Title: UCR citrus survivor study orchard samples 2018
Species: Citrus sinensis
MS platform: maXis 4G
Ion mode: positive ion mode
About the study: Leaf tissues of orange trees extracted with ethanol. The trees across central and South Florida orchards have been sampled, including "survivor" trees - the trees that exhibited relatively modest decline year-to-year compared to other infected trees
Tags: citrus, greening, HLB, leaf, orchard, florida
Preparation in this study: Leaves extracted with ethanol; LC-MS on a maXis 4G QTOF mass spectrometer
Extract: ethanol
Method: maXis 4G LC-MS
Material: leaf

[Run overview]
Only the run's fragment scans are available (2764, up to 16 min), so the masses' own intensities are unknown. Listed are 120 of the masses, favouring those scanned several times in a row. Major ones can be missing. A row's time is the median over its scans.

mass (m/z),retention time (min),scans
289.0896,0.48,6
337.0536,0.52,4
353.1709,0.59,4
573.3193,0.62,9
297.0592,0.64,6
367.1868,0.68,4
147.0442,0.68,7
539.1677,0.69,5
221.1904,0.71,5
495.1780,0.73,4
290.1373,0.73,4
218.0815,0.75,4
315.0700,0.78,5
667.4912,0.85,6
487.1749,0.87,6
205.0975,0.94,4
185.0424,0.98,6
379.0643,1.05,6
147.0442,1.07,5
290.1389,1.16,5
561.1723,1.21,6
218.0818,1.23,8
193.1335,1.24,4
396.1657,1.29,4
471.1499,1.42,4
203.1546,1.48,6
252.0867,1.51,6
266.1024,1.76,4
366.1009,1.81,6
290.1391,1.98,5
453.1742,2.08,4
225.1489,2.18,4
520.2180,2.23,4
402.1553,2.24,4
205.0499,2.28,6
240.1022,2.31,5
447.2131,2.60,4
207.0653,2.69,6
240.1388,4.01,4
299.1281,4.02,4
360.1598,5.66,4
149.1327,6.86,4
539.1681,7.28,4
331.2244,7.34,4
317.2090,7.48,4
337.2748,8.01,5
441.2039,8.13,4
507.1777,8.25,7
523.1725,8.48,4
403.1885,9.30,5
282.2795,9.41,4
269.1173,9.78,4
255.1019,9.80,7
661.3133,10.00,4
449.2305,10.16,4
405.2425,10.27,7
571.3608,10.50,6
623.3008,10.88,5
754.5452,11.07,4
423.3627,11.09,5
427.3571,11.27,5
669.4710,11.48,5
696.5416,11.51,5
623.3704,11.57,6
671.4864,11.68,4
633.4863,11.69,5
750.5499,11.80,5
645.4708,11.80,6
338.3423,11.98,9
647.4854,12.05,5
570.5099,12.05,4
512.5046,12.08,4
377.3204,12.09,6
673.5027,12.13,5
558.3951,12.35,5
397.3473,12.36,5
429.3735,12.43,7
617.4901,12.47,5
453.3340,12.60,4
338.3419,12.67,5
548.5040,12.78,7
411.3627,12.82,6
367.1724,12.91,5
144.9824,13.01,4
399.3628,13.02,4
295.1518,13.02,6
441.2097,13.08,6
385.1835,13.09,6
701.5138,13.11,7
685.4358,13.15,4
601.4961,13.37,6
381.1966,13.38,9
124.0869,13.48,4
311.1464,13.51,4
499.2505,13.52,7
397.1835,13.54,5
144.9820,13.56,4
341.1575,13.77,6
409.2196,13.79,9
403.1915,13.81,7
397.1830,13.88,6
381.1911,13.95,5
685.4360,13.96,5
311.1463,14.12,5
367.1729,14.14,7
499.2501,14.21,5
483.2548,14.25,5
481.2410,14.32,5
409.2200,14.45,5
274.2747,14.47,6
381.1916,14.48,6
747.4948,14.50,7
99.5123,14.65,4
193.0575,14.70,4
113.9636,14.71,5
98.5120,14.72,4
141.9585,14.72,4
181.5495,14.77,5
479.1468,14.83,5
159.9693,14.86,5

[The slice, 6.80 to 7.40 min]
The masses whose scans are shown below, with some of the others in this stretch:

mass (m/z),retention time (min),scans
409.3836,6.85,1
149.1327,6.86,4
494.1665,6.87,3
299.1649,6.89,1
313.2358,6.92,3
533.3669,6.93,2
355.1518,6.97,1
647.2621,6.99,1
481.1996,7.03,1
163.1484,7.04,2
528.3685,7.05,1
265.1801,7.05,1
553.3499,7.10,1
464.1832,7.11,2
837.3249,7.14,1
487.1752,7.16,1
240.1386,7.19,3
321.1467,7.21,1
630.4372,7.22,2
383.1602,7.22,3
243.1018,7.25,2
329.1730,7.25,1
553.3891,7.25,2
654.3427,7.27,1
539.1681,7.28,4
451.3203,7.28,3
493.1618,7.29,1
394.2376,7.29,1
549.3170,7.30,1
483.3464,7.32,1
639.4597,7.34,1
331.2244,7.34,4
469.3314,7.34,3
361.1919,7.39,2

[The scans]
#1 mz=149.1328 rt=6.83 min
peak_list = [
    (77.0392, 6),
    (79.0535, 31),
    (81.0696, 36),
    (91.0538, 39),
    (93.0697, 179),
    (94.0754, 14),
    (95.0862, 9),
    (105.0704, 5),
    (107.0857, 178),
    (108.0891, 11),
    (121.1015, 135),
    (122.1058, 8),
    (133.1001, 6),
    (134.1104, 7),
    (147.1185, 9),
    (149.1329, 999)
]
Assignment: Composition C11H17+; not identified further.
Peak assignments:
149.1329 = C11H17+ (precursor)
121.1015 = C9H13+ (loss of C2H4)
107.0857 = C8H11+ (loss of C3H6)
95.0862 = C7H11+ (loss of C4H6)
93.0697 = C7H9+ (loss of C4H8)
91.0538 = C7H7+ (loss of C4H10)
81.0696 = C6H9+ (loss of C5H8)
79.0535 = C6H7+ (loss of C5H10)

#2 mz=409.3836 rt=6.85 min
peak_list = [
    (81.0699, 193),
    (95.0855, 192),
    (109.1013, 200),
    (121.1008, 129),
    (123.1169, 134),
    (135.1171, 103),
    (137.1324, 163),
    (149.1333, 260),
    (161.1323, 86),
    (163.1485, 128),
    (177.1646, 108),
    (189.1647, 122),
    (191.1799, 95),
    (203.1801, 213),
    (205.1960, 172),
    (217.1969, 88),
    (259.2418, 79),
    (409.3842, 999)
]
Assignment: Composition C30H49+; not identified further.
Peak assignments:
409.3842 = C30H49+ (precursor)
259.2418 = C19H31+
203.1801 = C15H23+
191.1799 = C14H23+
177.1646 = C13H21+
163.1485 = C12H19+
161.1323 = C12H17+
149.1333 = C11H17+
137.1324 = C10H17+
135.1171 = C10H15+
123.1169 = C9H15+
121.1008 = C9H13+
109.1013 = C8H13+
95.0855 = C7H11+
81.0699 = C6H9+

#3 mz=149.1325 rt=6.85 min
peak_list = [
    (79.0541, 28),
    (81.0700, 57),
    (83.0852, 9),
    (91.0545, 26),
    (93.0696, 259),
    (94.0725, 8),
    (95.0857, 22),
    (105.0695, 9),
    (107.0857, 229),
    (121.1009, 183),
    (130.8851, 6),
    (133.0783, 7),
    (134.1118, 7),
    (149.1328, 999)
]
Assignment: Composition C11H17+; not identified further.
Peak assignments:
149.1328 = C11H17+ (precursor)
121.1009 = C9H13+ (loss of C2H4)
107.0857 = C8H11+ (loss of C3H6)
95.0857 = C7H11+ (loss of C4H6)
93.0696 = C7H9+ (loss of C4H8)
91.0545 = C7H7+ (loss of C4H10)
81.0700 = C6H9+ (loss of C5H8)
79.0541 = C6H7+ (loss of C5H10)

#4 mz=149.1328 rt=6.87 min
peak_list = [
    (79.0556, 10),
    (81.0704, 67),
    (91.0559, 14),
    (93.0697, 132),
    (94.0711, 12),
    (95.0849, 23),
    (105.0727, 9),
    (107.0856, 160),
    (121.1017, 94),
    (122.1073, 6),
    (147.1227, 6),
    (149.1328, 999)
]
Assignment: Composition C11H17+; not identified further.
Peak assignments:
149.1328 = C11H17+ (precursor)
121.1017 = C9H13+ (loss of C2H4)
107.0856 = C8H11+ (loss of C3H6)
95.0849 = C7H11+ (loss of C4H6)
93.0697 = C7H9+ (loss of C4H8)
81.0704 = C6H9+ (loss of C5H8)

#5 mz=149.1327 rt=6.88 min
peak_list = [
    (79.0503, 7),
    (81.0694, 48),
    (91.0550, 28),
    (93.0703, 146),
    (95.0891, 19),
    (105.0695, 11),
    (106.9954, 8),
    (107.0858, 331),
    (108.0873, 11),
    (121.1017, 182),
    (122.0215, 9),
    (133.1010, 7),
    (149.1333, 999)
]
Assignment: Composition C11H17+; not identified further.
Peak assignments:
149.1333 = C11H17+ (precursor)
121.1017 = C9H13+ (loss of C2H4)
107.0858 = C8H11+ (loss of C3H6)
93.0703 = C7H9+ (loss of C4H8)
91.0550 = C7H7+ (loss of C4H10)
81.0694 = C6H9+ (loss of C5H8)

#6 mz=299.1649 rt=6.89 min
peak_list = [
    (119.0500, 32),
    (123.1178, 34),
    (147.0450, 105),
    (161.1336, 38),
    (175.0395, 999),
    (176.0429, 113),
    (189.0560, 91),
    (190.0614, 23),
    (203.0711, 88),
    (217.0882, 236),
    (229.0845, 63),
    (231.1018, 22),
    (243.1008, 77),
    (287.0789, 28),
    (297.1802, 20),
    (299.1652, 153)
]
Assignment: Likely formula C19H22O3 ([M+H]+, ion C19H23O3+). This scan alone may not settle the call.
Peak assignments:
299.1652 = C19H23O3+ (precursor)
243.1008 = C15H15O3+ (loss of C4H8)
203.0711 = C12H11O3+ (loss of C7H12)
175.0395 = C10H7O3+
147.0450 = C9H7O2+

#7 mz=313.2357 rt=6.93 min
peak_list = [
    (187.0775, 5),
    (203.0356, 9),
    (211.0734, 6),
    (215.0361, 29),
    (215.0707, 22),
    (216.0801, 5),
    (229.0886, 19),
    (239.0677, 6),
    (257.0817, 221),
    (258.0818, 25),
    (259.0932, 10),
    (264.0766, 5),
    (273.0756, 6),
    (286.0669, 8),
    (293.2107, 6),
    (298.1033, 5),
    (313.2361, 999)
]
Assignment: Best ion formula, uncertain: C16H34NaO4+. Another ion of the same compound would help confirm this.

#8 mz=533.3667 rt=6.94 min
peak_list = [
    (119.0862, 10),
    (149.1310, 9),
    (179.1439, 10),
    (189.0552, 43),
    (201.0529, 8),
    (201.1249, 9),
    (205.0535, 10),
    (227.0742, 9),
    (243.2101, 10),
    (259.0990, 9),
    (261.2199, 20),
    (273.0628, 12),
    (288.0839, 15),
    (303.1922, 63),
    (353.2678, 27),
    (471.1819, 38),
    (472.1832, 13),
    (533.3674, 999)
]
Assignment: Best ion formula, uncertain: C26H54NaO9+. Another ion of the same compound would help confirm this.

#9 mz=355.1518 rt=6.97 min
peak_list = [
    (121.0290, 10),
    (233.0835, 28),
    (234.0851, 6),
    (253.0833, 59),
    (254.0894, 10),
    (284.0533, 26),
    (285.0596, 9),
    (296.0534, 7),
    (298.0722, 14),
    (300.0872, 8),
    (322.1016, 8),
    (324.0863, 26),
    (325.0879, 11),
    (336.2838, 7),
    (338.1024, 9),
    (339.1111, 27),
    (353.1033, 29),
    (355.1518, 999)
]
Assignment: Composition C19H24NaO5+; not identified further. Another ion of the same compound would help confirm this.

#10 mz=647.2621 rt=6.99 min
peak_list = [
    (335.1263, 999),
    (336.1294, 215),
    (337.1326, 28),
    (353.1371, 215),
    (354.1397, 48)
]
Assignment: Composition C38H40NaO8+; not identified further. Class: Coumarins and derivatives.

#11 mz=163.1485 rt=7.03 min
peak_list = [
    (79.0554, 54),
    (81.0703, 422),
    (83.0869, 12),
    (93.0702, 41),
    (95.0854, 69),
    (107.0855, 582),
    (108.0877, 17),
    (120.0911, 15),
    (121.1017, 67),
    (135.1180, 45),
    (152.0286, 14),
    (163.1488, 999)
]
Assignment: Composition C12H19+; not identified further.
Peak assignments:
163.1488 = C12H19+ (precursor)
121.1017 = C9H13+ (loss of C3H6)
107.0855 = C8H11+ (loss of C4H8)
95.0854 = C7H11+ (loss of C5H8)
93.0702 = C7H9+ (loss of C5H10)
81.0703 = C6H9+ (loss of C6H10)

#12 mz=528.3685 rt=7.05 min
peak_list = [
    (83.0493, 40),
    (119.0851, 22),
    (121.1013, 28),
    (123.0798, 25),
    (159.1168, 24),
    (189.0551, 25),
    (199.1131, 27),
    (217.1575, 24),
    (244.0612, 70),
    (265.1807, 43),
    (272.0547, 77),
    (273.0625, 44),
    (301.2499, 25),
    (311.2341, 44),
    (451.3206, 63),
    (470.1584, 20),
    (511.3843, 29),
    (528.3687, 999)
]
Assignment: Best ion formula, uncertain: C32H50NO5+.
Peak assignments:
528.3687 = C32H50NO5+ (precursor)
451.3206 = C30H43O3+ (loss of C2H7NO2)
265.1807 = C16H25O3+
244.0612 = C13H10NO4+
217.1575 = C15H21O+
189.0551 = C11H9O3+
159.1168 = C12H15+
123.0798 = C8H11O+
121.1013 = C9H13+
119.0851 = C9H11+
83.0493 = C5H7O+

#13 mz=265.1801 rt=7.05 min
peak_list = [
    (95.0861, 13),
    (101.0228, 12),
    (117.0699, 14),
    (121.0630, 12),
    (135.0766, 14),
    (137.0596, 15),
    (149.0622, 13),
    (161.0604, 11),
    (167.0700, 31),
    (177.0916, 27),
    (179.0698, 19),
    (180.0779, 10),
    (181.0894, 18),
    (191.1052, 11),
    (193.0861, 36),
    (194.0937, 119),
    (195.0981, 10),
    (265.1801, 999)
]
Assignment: Likely formula C16H24O3 ([M+H]+, ion C16H25O3+).
Ranked candidates for C16H24O3 [M+H]+:
10% Fusolanone A, CCC(C)CC(C)C=C(C)c1cc(=O)cc(OC)o1
90% not listed
Peak assignments:
265.1801 = C16H25O3+ (precursor)
194.0937 = C11H14O3+•
193.0861 = C11H13O3+ (loss of C5H12)
179.0698 = C10H11O3+ (loss of C6H14)
177.0916 = C11H13O2+ (loss of C5H12O)
167.0700 = C9H11O3+ (loss of C7H14)
137.0596 = C8H9O2+
117.0699 = C9H9+
101.0228 = C4H5O3+
95.0861 = C7H11+

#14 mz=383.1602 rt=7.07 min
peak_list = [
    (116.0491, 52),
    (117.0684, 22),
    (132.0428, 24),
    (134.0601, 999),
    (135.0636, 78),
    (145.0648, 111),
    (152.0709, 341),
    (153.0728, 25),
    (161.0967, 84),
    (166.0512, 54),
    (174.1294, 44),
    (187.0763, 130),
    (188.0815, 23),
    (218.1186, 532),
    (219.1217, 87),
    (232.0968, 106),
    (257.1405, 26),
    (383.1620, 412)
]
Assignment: Likely formula C21H22N2O5 ([M+H]+, ion C21H23N2O5+).
Peak assignments:
383.1620 = C21H23N2O5+ (precursor)
232.0968 = C13H14NO3+
161.0967 = C11H13O+
152.0709 = C8H10NO2+
145.0648 = C10H9O+
134.0601 = C8H8NO+
116.0491 = C8H6N+

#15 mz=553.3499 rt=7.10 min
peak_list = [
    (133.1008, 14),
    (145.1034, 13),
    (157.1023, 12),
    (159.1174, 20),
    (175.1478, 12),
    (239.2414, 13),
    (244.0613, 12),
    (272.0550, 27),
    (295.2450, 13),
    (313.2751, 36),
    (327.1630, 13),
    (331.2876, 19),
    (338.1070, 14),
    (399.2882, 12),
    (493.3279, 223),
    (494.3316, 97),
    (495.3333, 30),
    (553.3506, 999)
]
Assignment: Likely formula C32H50O6 ([M+Na]+, ion C32H50NaO6+).
Peak assignments:
553.3506 = C32H50NaO6+ (precursor)
493.3279 = C30H46NaO4+ (loss of C2H4O2)
175.1478 = C13H19+
159.1174 = C12H15+
133.1008 = C10H13+

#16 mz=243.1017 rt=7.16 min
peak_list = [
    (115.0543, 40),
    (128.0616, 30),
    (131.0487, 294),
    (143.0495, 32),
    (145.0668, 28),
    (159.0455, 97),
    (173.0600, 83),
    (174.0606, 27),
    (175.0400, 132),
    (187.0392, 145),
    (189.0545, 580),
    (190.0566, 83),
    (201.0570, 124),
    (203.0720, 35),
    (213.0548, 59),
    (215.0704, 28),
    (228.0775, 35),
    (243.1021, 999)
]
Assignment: Composition C15H15O3+; not identified further. Class: Coumarins and derivatives.
Peak assignments:
243.1021 = C15H15O3+ (precursor)
215.0704 = C13H11O3+ (loss of C2H4)
213.0548 = C13H9O3+ (loss of C2H6)
189.0545 = C11H9O3+ (loss of C4H6)
187.0392 = C11H7O3+ (loss of C4H8)
173.0600 = C11H9O2+ (loss of C4H6O)
143.0495 = C10H7O+
131.0487 = C9H7O+
115.0543 = C9H7+

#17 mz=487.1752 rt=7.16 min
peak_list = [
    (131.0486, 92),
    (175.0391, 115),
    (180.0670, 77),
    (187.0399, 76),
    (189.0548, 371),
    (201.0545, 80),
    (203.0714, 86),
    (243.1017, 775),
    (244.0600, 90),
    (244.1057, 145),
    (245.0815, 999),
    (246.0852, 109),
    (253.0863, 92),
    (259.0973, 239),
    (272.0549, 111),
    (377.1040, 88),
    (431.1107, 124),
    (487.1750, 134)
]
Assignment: Likely formula C29H26O7 ([M+H]+, ion C29H27O7+).
Peak assignments:
487.1750 = C29H27O7+ (precursor)
431.1107 = C25H19O7+ (loss of C4H8)
259.0973 = C15H15O4+
253.0863 = C16H13O3+
245.0815 = C14H13O4+
243.1017 = C15H15O3+
201.0545 = C12H9O3+
189.0548 = C11H9O3+
175.0391 = C10H7O3+
131.0486 = C9H7O+

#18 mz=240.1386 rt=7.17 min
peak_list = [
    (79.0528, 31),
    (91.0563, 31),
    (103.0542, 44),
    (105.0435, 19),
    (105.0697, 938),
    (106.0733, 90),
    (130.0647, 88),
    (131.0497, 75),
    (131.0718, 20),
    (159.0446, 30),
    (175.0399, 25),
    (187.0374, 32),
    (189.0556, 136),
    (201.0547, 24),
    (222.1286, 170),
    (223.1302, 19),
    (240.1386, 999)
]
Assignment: Likely formula C16H17NO ([M+H]+, ion C16H18NO+).
Ranked candidates for C16H17NO [M+H]+:
32% 1-phenyl-2-(2-phenylethylamino)ethanone, O=C(CNCCc1ccccc1)c1ccccc1
68% not listed
Peak assignments:
240.1386 = C16H18NO+ (precursor)
222.1286 = C16H16N+ (loss of H2O)
131.0497 = C9H7O+
130.0647 = C9H8N+
105.0697 = C8H9+
103.0542 = C8H7+

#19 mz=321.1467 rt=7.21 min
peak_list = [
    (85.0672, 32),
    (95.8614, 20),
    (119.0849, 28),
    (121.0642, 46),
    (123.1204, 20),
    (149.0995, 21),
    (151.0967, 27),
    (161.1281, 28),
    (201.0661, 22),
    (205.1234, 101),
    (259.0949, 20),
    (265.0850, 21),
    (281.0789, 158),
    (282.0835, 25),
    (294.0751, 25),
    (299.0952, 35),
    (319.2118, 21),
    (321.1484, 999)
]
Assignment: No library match. No confident formula. Small ions: 119.0849 C9H11+.

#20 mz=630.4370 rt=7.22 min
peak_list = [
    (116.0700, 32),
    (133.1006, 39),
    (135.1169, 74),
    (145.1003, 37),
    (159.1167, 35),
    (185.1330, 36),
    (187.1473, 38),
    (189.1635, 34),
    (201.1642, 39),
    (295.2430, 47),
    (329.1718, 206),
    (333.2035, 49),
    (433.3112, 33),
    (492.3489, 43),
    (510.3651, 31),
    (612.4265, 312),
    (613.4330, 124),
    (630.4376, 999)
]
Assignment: Best ion formula, uncertain: C37H60NO7+. Another ion of the same compound would help confirm this.
Peak assignments:
630.4376 = C37H60NO7+ (precursor)
613.4330 = C37H59NO6+•
612.4265 = C37H58NO6+ (loss of H2O)
295.2430 = C22H31+
201.1642 = C15H21+
189.1635 = C14H21+
187.1473 = C14H19+
185.1330 = C14H17+
159.1167 = C12H15+
145.1003 = C11H13+
135.1169 = C10H15+
133.1006 = C10H13+
116.0700 = C5H10NO2+

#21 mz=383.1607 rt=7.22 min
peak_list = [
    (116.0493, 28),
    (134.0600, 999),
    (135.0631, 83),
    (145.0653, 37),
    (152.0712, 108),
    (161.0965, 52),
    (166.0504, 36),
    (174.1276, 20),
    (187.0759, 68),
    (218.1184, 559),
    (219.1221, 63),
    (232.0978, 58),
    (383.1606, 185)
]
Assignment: Likely formula C21H22N2O5 ([M+H]+, ion C21H23N2O5+).
Peak assignments:
383.1606 = C21H23N2O5+ (precursor)
218.1184 = C13H16NO2+
187.0759 = C12H11O2+
161.0965 = C11H13O+
152.0712 = C8H10NO2+
134.0600 = C8H8NO+

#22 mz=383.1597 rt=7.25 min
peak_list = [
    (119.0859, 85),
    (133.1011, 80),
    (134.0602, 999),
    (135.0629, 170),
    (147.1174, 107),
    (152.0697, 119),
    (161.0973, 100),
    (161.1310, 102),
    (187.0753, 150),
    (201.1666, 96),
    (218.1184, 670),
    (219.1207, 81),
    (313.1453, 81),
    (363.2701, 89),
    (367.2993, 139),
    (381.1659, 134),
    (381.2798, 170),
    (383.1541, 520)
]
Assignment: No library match. No confident formula. Small ions: 147.1174 C11H15+, 133.1011 C10H13+, 119.0859 C9H11+.

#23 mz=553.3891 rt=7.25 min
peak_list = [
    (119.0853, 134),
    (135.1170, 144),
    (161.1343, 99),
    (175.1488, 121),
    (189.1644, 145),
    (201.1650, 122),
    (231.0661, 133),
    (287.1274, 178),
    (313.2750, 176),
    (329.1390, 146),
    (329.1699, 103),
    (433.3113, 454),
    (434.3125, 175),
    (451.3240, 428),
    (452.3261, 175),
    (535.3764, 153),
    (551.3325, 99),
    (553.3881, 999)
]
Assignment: Best ion formula, uncertain: C35H53O5+.
Peak assignments:
553.3881 = C35H53O5+ (precursor)
535.3764 = C35H51O4+ (loss of H2O)
433.3113 = C30H41O2+
329.1390 = C19H21O5+
313.2750 = C19H37O3+
287.1274 = C17H19O4+
231.0661 = C13H11O4+
189.1644 = C14H21+
175.1488 = C13H19+
135.1170 = C10H15+
119.0853 = C9H11+

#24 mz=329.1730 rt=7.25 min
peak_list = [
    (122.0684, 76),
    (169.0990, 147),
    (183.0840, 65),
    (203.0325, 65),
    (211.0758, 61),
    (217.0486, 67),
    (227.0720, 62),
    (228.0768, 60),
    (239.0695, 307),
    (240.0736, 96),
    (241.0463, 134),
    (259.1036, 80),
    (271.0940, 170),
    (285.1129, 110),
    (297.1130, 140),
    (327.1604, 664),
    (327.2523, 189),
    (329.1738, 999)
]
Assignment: Best ion formula, uncertain: C20H25O4+. This scan alone may not settle the call.

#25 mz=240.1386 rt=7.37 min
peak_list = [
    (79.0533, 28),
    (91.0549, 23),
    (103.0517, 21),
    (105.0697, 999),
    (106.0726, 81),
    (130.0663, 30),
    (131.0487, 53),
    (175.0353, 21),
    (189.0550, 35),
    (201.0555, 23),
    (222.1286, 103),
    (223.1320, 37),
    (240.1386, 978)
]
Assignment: Likely formula C16H17NO ([M+H]+, ion C16H18NO+).
Ranked candidates for C16H17NO [M+H]+:
32% 1-phenyl-2-(2-phenylethylamino)ethanone, O=C(CNCCc1ccccc1)c1ccccc1
68% not listed
Peak assignments:
240.1386 = C16H18NO+ (precursor)
222.1286 = C16H16N+ (loss of H2O)
131.0487 = C9H7O+
105.0697 = C8H9+

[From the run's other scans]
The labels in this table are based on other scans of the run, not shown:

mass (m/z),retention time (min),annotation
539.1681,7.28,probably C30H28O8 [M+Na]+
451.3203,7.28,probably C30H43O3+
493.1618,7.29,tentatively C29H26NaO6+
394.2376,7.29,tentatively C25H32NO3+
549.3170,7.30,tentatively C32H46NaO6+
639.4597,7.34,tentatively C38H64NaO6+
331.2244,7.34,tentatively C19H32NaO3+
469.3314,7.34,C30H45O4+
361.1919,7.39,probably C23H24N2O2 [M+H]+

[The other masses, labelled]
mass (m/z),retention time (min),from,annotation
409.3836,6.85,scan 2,C30H49+
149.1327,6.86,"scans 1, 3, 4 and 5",C11H17+
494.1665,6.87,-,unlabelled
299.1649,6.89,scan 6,probably C19H22O3 [M+H]+
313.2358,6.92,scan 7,tentatively C16H34NaO4+
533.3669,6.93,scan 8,tentatively C26H54NaO9+
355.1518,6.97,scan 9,probably C19H24NaO5+
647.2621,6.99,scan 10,C38H40NaO8+
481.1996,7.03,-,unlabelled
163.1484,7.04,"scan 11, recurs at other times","C12H19+ (perhaps background, or a peak's tail)"
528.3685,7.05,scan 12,tentatively C32H50NO5+
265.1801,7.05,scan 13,probably C16H24O3 [M+H]+
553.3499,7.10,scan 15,probably C32H50O6 [M+Na]+
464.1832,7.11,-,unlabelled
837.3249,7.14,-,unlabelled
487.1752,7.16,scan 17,probably C29H26O7 [M+H]+
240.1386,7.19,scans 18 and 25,probably C16H17NO [M+H]+
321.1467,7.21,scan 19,unlabelled
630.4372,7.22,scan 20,tentatively C37H60NO7+
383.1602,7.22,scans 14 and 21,probably C21H22N2O5 [M+H]+
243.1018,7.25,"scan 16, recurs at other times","C15H15O3+ (perhaps background, or a peak's tail)"
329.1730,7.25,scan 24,tentatively C20H25O4+
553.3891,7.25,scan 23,tentatively C35H53O5+
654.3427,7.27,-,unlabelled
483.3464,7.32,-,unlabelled